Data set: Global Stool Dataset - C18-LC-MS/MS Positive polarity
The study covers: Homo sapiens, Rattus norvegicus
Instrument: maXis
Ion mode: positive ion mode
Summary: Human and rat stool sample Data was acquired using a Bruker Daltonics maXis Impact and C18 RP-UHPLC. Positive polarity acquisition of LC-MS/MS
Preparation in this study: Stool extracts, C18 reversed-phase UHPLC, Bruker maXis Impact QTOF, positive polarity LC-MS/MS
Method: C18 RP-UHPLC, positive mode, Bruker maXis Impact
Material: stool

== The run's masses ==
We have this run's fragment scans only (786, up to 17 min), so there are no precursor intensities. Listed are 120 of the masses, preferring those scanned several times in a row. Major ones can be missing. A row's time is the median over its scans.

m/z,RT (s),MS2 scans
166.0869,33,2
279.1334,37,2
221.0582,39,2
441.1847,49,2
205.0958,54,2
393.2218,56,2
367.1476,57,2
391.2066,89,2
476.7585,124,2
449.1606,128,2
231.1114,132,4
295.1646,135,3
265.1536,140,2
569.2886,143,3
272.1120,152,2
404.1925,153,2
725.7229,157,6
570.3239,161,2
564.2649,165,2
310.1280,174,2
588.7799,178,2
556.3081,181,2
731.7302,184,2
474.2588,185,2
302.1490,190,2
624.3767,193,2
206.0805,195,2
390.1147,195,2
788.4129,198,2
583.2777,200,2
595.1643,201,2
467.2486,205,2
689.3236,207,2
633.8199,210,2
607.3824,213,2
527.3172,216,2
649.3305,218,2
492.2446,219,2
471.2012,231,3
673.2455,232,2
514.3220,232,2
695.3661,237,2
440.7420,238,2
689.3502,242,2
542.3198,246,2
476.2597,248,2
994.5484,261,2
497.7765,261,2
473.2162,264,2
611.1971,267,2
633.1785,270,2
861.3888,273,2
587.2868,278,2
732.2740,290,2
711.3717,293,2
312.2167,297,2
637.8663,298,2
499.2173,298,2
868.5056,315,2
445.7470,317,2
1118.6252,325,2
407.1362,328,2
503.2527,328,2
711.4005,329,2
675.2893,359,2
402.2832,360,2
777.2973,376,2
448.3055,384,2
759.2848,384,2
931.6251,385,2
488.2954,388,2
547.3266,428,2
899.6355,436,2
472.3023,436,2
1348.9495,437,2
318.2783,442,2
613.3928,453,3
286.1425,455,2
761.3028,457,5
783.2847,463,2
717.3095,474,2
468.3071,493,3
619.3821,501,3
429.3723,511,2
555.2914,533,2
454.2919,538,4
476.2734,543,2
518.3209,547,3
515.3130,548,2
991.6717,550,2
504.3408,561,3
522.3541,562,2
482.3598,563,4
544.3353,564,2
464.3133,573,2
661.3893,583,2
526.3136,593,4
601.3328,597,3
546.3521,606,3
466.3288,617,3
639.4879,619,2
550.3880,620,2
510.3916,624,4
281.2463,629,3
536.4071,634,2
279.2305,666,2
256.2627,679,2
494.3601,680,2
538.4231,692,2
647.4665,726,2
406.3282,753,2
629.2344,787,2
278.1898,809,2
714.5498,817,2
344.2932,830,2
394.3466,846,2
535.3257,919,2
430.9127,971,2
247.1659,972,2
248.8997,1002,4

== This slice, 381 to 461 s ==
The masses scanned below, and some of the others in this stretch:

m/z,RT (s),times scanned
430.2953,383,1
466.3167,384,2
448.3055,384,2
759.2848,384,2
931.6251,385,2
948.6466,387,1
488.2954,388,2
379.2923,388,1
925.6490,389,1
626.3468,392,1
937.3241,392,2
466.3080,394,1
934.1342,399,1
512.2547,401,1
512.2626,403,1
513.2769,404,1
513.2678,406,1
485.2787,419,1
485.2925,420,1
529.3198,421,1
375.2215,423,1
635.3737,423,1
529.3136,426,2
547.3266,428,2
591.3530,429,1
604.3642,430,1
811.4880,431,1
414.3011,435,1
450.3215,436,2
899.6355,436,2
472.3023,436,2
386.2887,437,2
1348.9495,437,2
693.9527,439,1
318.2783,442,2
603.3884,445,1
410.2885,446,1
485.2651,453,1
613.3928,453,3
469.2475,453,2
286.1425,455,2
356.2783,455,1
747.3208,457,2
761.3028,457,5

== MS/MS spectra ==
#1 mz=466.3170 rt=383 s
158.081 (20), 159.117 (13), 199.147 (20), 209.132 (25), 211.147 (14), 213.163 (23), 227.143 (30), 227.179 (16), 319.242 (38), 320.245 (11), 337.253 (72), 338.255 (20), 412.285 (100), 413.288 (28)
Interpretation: [M+H]+, C26H43NO6, CC(CCC(=O)NCC(=O)O)C1CCC2C3C(O)CC4CC(O)CCC4(C)C3CC(O)C12C, glycocholic acid [level 2]. Class: Lipids and lipid-like molecules > Steroids and steroid derivatives.
Annotated peaks:
  158.081: C7H12NO3+ from *C(C)CCC(=O)NCC(=O)O
  159.117: C12H15+
  199.147: C15H19+
  209.132: C16H17+
  211.147: C16H19+
  213.163: C16H21+
  227.143: C16H19O+
  227.179: C17H23+
  319.242: C24H31+
  337.253: C24H33O+
  412.285: C26H38NO3+ (3 H2O lost)

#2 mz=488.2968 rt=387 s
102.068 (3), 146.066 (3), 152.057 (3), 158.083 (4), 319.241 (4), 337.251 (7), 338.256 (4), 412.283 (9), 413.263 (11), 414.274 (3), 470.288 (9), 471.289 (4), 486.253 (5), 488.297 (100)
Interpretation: Comes out with scan 1, and together they fit one molecule, C26H43NO6, as [M+H]+ there and [M+Na]+ here. [M+Na]+ of C26H43NO6; probably glycocholic acid, CC(CCC(=O)NCC(=O)O)C1CCC2C3C(O)CC4CC(O)CCC4(C)C3CC(O)C12C or a near isomer. (p = 0.77). Likely class: Steroids and steroid derivatives.
Annotated peaks:
  319.241: C24H31+
  337.251: C24H33O+
  338.256: C22H35NaO+•
  413.263: C24H38NaO4+ (C2H5NO2 lost)
  470.288: C26H41NNaO5+ (H2O lost)
  488.297: precursor

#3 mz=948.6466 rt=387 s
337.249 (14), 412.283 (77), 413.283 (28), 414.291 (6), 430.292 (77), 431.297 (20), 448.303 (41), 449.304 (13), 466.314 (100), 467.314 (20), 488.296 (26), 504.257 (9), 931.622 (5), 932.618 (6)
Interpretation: Appears at about the same time as scan 1, and the two masses fit one molecule, C26H43NO6, as [M+H]+ there and [2M+NH4]+ here. [2M+NH4]+ of C26H43NO6, probably glycocholic acid, CC(CCC(=O)NCC(=O)O)C1CCC2C3C(O)CC4CC(O)CCC4(C)C3CC(O)C12C. (p = 0.73). Likely class: Steroids and steroid derivatives. This ion alone may not settle the call.
Annotated peaks:
  337.249: C19H33N2O3+
  412.283: C26H38NO3+
  414.291: C28H36N3+
  448.303: C26H42NO5+
  467.314: C30H43O4+
  931.622: C52H87N2O12+ (NH3 lost)
  932.618: C51H86N3O12+ (CH4 lost)

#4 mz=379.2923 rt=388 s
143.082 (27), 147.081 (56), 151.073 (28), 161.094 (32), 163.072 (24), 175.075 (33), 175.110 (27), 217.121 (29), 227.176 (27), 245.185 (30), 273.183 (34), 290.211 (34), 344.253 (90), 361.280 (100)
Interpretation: Best ion formula, uncertain: C22H39N2O3+. A better scan would help confirm this.

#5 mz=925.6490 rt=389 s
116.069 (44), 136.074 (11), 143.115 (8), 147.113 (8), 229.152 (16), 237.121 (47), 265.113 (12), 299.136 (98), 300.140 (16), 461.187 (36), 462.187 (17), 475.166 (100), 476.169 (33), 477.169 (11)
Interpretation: Best ion formula, uncertain: C52H90N2NaO10+. This ion alone may not settle the call. (p = 0.58).
Annotated peaks:
  136.074: C6H11NNaO+
  229.152: C9H22N2NaO3+
  237.121: C10H18N2NaO3+

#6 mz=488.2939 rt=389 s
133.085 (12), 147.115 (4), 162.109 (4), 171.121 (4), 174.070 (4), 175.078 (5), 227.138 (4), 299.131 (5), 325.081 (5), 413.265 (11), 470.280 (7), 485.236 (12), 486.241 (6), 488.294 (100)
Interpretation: Comes out with scan 1, and together they fit one molecule, C26H43NO6, as [M+H]+ there and [M+Na]+ here. The ion is then C26H43NNaO6+.

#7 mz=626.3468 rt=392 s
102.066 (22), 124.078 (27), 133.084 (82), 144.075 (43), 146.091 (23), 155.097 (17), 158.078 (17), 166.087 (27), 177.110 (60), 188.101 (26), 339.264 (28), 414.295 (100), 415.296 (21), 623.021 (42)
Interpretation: Low-mass fragments fit 146.091 C5H12N3O2+, 102.066 C3H8N3O+.

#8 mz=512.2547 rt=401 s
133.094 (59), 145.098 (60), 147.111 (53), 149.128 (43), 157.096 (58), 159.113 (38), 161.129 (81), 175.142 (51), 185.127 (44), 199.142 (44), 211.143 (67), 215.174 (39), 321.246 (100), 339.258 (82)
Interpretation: Low-mass fragments fit 149.128 C6H17N2O2+, 147.111 C6H15N2O2+.

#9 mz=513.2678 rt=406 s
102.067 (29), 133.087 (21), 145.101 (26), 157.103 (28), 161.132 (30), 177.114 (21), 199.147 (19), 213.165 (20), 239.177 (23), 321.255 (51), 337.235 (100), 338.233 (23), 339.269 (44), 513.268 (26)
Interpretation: Best ion formula, uncertain: C26H41O10+.

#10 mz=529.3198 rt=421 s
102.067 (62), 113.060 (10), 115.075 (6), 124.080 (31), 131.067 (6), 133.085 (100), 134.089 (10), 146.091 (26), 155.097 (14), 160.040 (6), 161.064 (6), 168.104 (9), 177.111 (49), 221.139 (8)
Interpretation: Low-mass fragments fit 146.091 C5H12N3O2+, 115.075 C6H11O2+, 113.060 C6H9O2+.

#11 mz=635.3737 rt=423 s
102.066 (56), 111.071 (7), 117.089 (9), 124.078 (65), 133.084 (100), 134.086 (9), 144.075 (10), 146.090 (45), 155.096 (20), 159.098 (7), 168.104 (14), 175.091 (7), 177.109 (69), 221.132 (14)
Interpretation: Best ion formula, uncertain: C33H56NaO10+. This ion alone may not settle the call. Much of the strong signal is not assigned to this ion.

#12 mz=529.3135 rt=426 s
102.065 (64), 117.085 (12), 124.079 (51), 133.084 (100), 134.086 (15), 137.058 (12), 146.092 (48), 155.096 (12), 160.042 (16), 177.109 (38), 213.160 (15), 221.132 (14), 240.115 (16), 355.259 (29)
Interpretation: Low-mass fragments fit 146.092 C5H12N3O2+, 102.065 C3H8N3O+.

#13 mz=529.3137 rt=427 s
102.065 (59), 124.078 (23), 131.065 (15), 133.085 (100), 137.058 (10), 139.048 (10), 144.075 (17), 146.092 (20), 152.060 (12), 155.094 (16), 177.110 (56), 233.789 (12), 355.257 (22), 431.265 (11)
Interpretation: Low-mass fragments fit 146.092 C5H12N3O2+, 144.075 C5H10N3O2+, 102.065 C3H8N3O+.

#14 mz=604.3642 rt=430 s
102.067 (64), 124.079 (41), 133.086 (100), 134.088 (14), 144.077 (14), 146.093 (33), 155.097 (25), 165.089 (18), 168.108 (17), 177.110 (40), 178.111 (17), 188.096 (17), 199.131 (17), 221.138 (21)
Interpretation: Low-mass fragments fit 133.086 C6H13O3+. Commonly read as 133.086 (polyethylene glycol unit), though other structures fit.

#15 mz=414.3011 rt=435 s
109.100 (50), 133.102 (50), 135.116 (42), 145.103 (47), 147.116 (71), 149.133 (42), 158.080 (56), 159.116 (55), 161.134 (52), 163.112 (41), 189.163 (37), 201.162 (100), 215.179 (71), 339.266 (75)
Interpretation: Ion formula C26H40NO3+; adduct and structure open. (p = 1.00). Likely class: Steroids and steroid derivatives. Possibly formed in the source.
Annotated peaks:
  109.100: C8H13+
  135.116: C10H15+
  147.116: C11H15+
  149.133: C11H17+
  158.080: C7H12NO3+
  159.116: C12H15+
  163.112: C11H15O+
  189.163: C14H21+
  201.162: C15H21+
  215.179: C16H23+
  339.266: C24H35O+ (C2H5NO2 lost)

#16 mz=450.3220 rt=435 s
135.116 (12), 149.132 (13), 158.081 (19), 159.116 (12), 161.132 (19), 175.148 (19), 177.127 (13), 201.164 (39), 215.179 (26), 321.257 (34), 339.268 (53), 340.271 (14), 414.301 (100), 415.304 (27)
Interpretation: Ion formula C26H44NO5+; adduct and structure open. (p = 1.00). Likely class: Steroids and steroid derivatives. Possibly formed in the source.
Annotated peaks:
  135.116: C10H15+
  149.132: C11H17+
  158.081: C7H12NO3+
  159.116: C12H15+
  161.132: C12H17+
  175.148: C13H19+
  177.127: C12H17O+
  201.164: C15H21+
  215.179: C16H23+
  321.257: C24H33+
  339.268: C24H35O+
  414.301: C26H40NO3+ (2 H2O lost)

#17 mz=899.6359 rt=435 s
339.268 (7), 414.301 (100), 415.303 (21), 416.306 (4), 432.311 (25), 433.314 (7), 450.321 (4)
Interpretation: Ion formula C52H87N2O10+; adduct and structure open. (p = 1.00). Likely class: Steroids and steroid derivatives.
Annotated peaks:
  339.268: C24H35O+
  432.311: C26H42NO4+

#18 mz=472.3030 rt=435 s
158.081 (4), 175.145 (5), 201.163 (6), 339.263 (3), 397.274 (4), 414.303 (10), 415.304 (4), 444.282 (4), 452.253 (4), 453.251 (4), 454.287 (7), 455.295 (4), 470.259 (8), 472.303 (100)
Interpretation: Ion formula C26H43NNaO5+; adduct and structure open.

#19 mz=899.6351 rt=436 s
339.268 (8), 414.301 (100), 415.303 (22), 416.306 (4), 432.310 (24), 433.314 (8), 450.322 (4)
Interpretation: Ion formula C52H87N2O10+; adduct and structure open. (p = 1.00). Likely class: Steroids and steroid derivatives.
Annotated peaks:
  339.268: C24H35O+
  414.301: C26H40NO3+
  432.310: C26H42NO4+
  450.322: C26H44NO5+

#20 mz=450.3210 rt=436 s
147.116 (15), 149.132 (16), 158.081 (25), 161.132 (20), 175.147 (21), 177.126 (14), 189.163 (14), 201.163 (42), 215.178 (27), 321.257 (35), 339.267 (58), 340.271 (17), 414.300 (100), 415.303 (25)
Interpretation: Ion formula C26H44NO5+; adduct and structure open. (p = 1.00). Likely class: Steroids and steroid derivatives. Possibly formed in the source.
Annotated peaks:
  147.116: C11H15+
  149.132: C11H17+
  158.081: C7H12NO3+
  161.132: C12H17+
  175.147: C13H19+
  177.126: C12H17O+
  189.163: C14H21+
  201.163: C15H21+
  215.178: C16H23+
  321.257: C24H33+
  339.267: C24H35O+
  414.300: C26H40NO3+ (2 H2O lost)

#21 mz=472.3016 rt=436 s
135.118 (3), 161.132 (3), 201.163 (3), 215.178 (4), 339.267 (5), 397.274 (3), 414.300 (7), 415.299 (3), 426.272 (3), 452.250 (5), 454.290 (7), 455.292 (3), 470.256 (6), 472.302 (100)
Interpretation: Likely formula C26H43NO5 ([M+Na]+, ion C26H43NNaO5+). (p = 0.90). Likely class: Steroids and steroid derivatives.
Structure candidates for C26H43NO5 [M+Na]+, most likely first:
  Glycohyodeoxycholic acid, CC(CCC(=O)NCC(=O)O)C1CCC2C3CC(O)C4CC(O)CCC4(C)C3CCC12C: 0.09
  Glycoursodeoxycholic acid, CC(CCC(=O)NCC(=O)O)C1CCC2C3C(O)CC4CC(O)CCC4(C)C3CCC12C: 0.04
  not listed: 0.87
Annotated peaks:
  161.132: C12H17+
  201.163: C15H21+
  215.178: C16H23+
  339.267: C24H35O+
  397.274: C26H37O3+
  414.300: C26H40NO3+
  426.272: C25H39NaO4+•
  454.290: C26H41NNaO4+ (H2O lost)
  472.302: precursor

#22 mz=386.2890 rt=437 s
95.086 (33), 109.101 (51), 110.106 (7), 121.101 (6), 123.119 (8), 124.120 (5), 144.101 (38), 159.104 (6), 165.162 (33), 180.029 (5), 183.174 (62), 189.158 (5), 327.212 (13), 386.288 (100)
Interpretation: Likely formula C21H39NO5 ([M+H]+, ion C21H40NO5+). (p = 0.80).
Annotated peaks:
  95.086: C7H11+
  109.101: C8H13+
  121.101: C9H13+
  144.101: C7H14NO2+
  183.174: C12H23O+
  386.288: precursor

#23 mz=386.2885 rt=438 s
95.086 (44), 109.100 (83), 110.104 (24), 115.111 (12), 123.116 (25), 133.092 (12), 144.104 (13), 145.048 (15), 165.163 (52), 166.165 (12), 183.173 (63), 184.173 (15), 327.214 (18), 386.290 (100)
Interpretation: Best ion formula, uncertain: C21H40NO5+. (p = 0.77).
Structure candidates for C21H36O5 [M+NH4]+, most likely first:
  COC(=O)C(C)C1CCC(C)(CCC2=C(C)C(OC)CCC2(C)C)OO1: 0.07
  Carboprost, CCCCCC(C)(O)C=CC1C(O)CC(O)C1CC=CCCCC(=O)O: 0.06
  not listed: 0.87
Annotated peaks:
  95.086: C7H11+
  109.100: C8H13+
  115.111: C7H15O+
  123.116: C9H15+
  145.048: C6H9O4+
  165.163: C12H21+
  183.173: C12H23O+
  327.214: C18H31O5+ (C3H9N lost)
  386.290: precursor

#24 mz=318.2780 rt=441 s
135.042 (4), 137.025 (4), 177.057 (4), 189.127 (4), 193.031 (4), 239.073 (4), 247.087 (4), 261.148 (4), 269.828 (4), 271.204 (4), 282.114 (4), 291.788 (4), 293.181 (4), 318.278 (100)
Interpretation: Best ion formula, uncertain: C21H36NO+.

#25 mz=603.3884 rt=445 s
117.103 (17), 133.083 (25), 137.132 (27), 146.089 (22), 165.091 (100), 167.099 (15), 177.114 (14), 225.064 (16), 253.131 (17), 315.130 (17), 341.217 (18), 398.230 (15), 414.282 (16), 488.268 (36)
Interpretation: Low-mass fragments fit 137.132 C10H17+.

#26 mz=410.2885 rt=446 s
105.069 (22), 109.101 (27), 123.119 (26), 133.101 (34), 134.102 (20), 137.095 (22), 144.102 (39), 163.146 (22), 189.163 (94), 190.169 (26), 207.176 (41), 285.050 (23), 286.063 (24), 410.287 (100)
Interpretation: Best ion formula, uncertain: C23H40NO5+.

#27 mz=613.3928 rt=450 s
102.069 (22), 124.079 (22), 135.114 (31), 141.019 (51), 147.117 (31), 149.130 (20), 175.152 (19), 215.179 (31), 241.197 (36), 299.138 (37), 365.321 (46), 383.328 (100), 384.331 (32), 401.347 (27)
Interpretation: Ion formula C33H57O10+; adduct and structure open. A better scan would help confirm this.

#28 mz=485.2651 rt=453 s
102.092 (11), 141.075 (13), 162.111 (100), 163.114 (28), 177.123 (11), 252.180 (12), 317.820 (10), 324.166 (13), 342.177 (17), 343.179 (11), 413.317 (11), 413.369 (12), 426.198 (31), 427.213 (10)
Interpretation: Low-mass fragments fit 102.092 C5H12NO+.

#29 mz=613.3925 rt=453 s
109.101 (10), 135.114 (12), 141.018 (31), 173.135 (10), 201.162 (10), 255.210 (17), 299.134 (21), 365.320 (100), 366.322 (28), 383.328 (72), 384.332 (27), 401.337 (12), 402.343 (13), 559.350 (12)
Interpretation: Likely formula C33H56O10 ([M+H]+, ion C33H57O10+).

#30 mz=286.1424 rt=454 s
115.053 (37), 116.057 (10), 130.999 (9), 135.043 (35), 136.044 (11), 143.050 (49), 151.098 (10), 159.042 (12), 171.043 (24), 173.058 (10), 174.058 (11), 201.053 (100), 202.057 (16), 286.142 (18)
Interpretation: Ion formula C17H20NO3+; adduct and structure open. (p = 0.97). Likely class: Benzodioxoles. A better scan would help confirm this.
Annotated peaks:
  115.053: C9H7+
  135.043: C8H7O2+
  171.043: C11H7O2+
  173.058: C11H9O2+
  201.053: C12H9O3+ (C5H11N lost)
  286.142: precursor

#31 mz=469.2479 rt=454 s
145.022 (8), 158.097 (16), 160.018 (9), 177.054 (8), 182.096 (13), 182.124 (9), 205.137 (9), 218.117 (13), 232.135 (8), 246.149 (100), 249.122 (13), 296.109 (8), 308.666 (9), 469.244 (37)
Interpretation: Low-mass fragments fit 158.097 C11H12N+.

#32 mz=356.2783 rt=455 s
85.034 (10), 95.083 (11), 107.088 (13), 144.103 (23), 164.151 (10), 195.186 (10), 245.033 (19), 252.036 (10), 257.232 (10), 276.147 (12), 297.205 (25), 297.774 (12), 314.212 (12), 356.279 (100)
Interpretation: Best ion formula, uncertain: C20H38NO4+.

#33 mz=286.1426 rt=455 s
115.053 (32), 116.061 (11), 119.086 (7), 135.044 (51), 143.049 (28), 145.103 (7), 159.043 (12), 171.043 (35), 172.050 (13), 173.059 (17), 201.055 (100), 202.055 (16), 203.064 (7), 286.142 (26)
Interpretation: Ion formula C17H20NO3+; adduct and structure open. (p = 1.00). Likely class: Benzodioxoles.
Annotated peaks:
  115.053: C9H7+
  119.086: C9H11+
  135.044: C8H7O2+
  143.049: C10H7O+
  159.043: C10H7O2+
  171.043: C11H7O2+
  173.059: C11H9O2+
  201.055: C12H9O3+ (C5H11N lost)
  286.142: precursor

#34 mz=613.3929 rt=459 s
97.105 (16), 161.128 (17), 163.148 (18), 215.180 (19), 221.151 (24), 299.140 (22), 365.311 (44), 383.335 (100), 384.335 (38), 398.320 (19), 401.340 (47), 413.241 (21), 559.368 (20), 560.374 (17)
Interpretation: Best ion formula, uncertain: C33H57O10+. A better scan would help confirm this.

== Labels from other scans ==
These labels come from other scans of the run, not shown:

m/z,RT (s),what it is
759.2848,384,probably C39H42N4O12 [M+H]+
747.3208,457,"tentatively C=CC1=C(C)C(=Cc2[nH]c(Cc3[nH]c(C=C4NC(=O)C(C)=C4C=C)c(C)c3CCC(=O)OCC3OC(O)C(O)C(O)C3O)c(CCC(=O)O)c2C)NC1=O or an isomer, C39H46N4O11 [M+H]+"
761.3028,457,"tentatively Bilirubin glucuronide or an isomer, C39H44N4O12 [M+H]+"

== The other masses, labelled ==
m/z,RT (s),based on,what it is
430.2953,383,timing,probably [M+H-2H2O]+ of the molecule that gives 466.3167 (putatively glycocholic acid)
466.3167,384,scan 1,"putatively glycocholic acid, C26H43NO6 [M+H]+"
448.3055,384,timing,probably [M+H-H2O]+ of the molecule that gives 466.3167 (putatively glycocholic acid)
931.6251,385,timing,probably [2M+H]+ of the molecule that gives 466.3167 (putatively glycocholic acid)
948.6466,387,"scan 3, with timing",probably [2M+NH4]+ of the molecule that gives 466.3167 (putatively glycocholic acid)
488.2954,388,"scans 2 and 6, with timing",probably [M+Na]+ of the molecule that gives 466.3167 (putatively glycocholic acid)
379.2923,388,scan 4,tentatively C22H39N2O3+
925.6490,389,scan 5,tentatively C52H90N2NaO10+
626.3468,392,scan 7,unlabelled
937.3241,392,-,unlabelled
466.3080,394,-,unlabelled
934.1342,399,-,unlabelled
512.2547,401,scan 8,unlabelled
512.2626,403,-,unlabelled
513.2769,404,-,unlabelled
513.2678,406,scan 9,tentatively C26H41O10+
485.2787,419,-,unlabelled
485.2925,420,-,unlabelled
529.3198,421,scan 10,unlabelled
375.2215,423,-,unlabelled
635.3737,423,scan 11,tentatively C33H56NaO10+ (the spectrum may be mixed)
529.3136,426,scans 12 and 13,unlabelled
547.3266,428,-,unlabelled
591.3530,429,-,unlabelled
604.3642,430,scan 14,unlabelled
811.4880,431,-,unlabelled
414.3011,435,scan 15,C26H40NO3+
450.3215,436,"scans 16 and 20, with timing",probably [M+H]+ of the molecule that gives 472.3023 (C26H43NO5)
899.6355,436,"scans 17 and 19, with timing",probably [2M+H]+ of the molecule that gives 472.3023 (C26H43NO5)
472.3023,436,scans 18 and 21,probably C26H43NO5 [M+Na]+
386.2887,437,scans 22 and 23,probably C21H39NO5 [M+H]+
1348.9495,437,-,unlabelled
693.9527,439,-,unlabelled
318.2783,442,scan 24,tentatively C21H36NO+
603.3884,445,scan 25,unlabelled
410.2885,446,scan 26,tentatively C23H40NO5+
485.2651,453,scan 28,unlabelled
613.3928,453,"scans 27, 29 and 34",probably C33H56O10 [M+H]+
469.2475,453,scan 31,unlabelled
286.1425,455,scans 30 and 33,probably C17H20NO3+
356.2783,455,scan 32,tentatively C20H38NO4+

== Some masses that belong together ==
- At 384 s, 6 masses probably come from one molecule, putatively glycocholic acid (C26H43NO6): 466.3167 [M+H]+, 488.2954 [M+Na]+, 448.3055 [M+H-H2O]+, 430.2953 [M+H-2H2O]+, 931.6251 [2M+H]+ and 948.6466 [2M+NH4]+.
- At 436 s, 3 masses probably come from one molecule, C26H43NO5: 472.3023 [M+Na]+, 450.3215 [M+H]+ and 899.6355 [2M+H]+.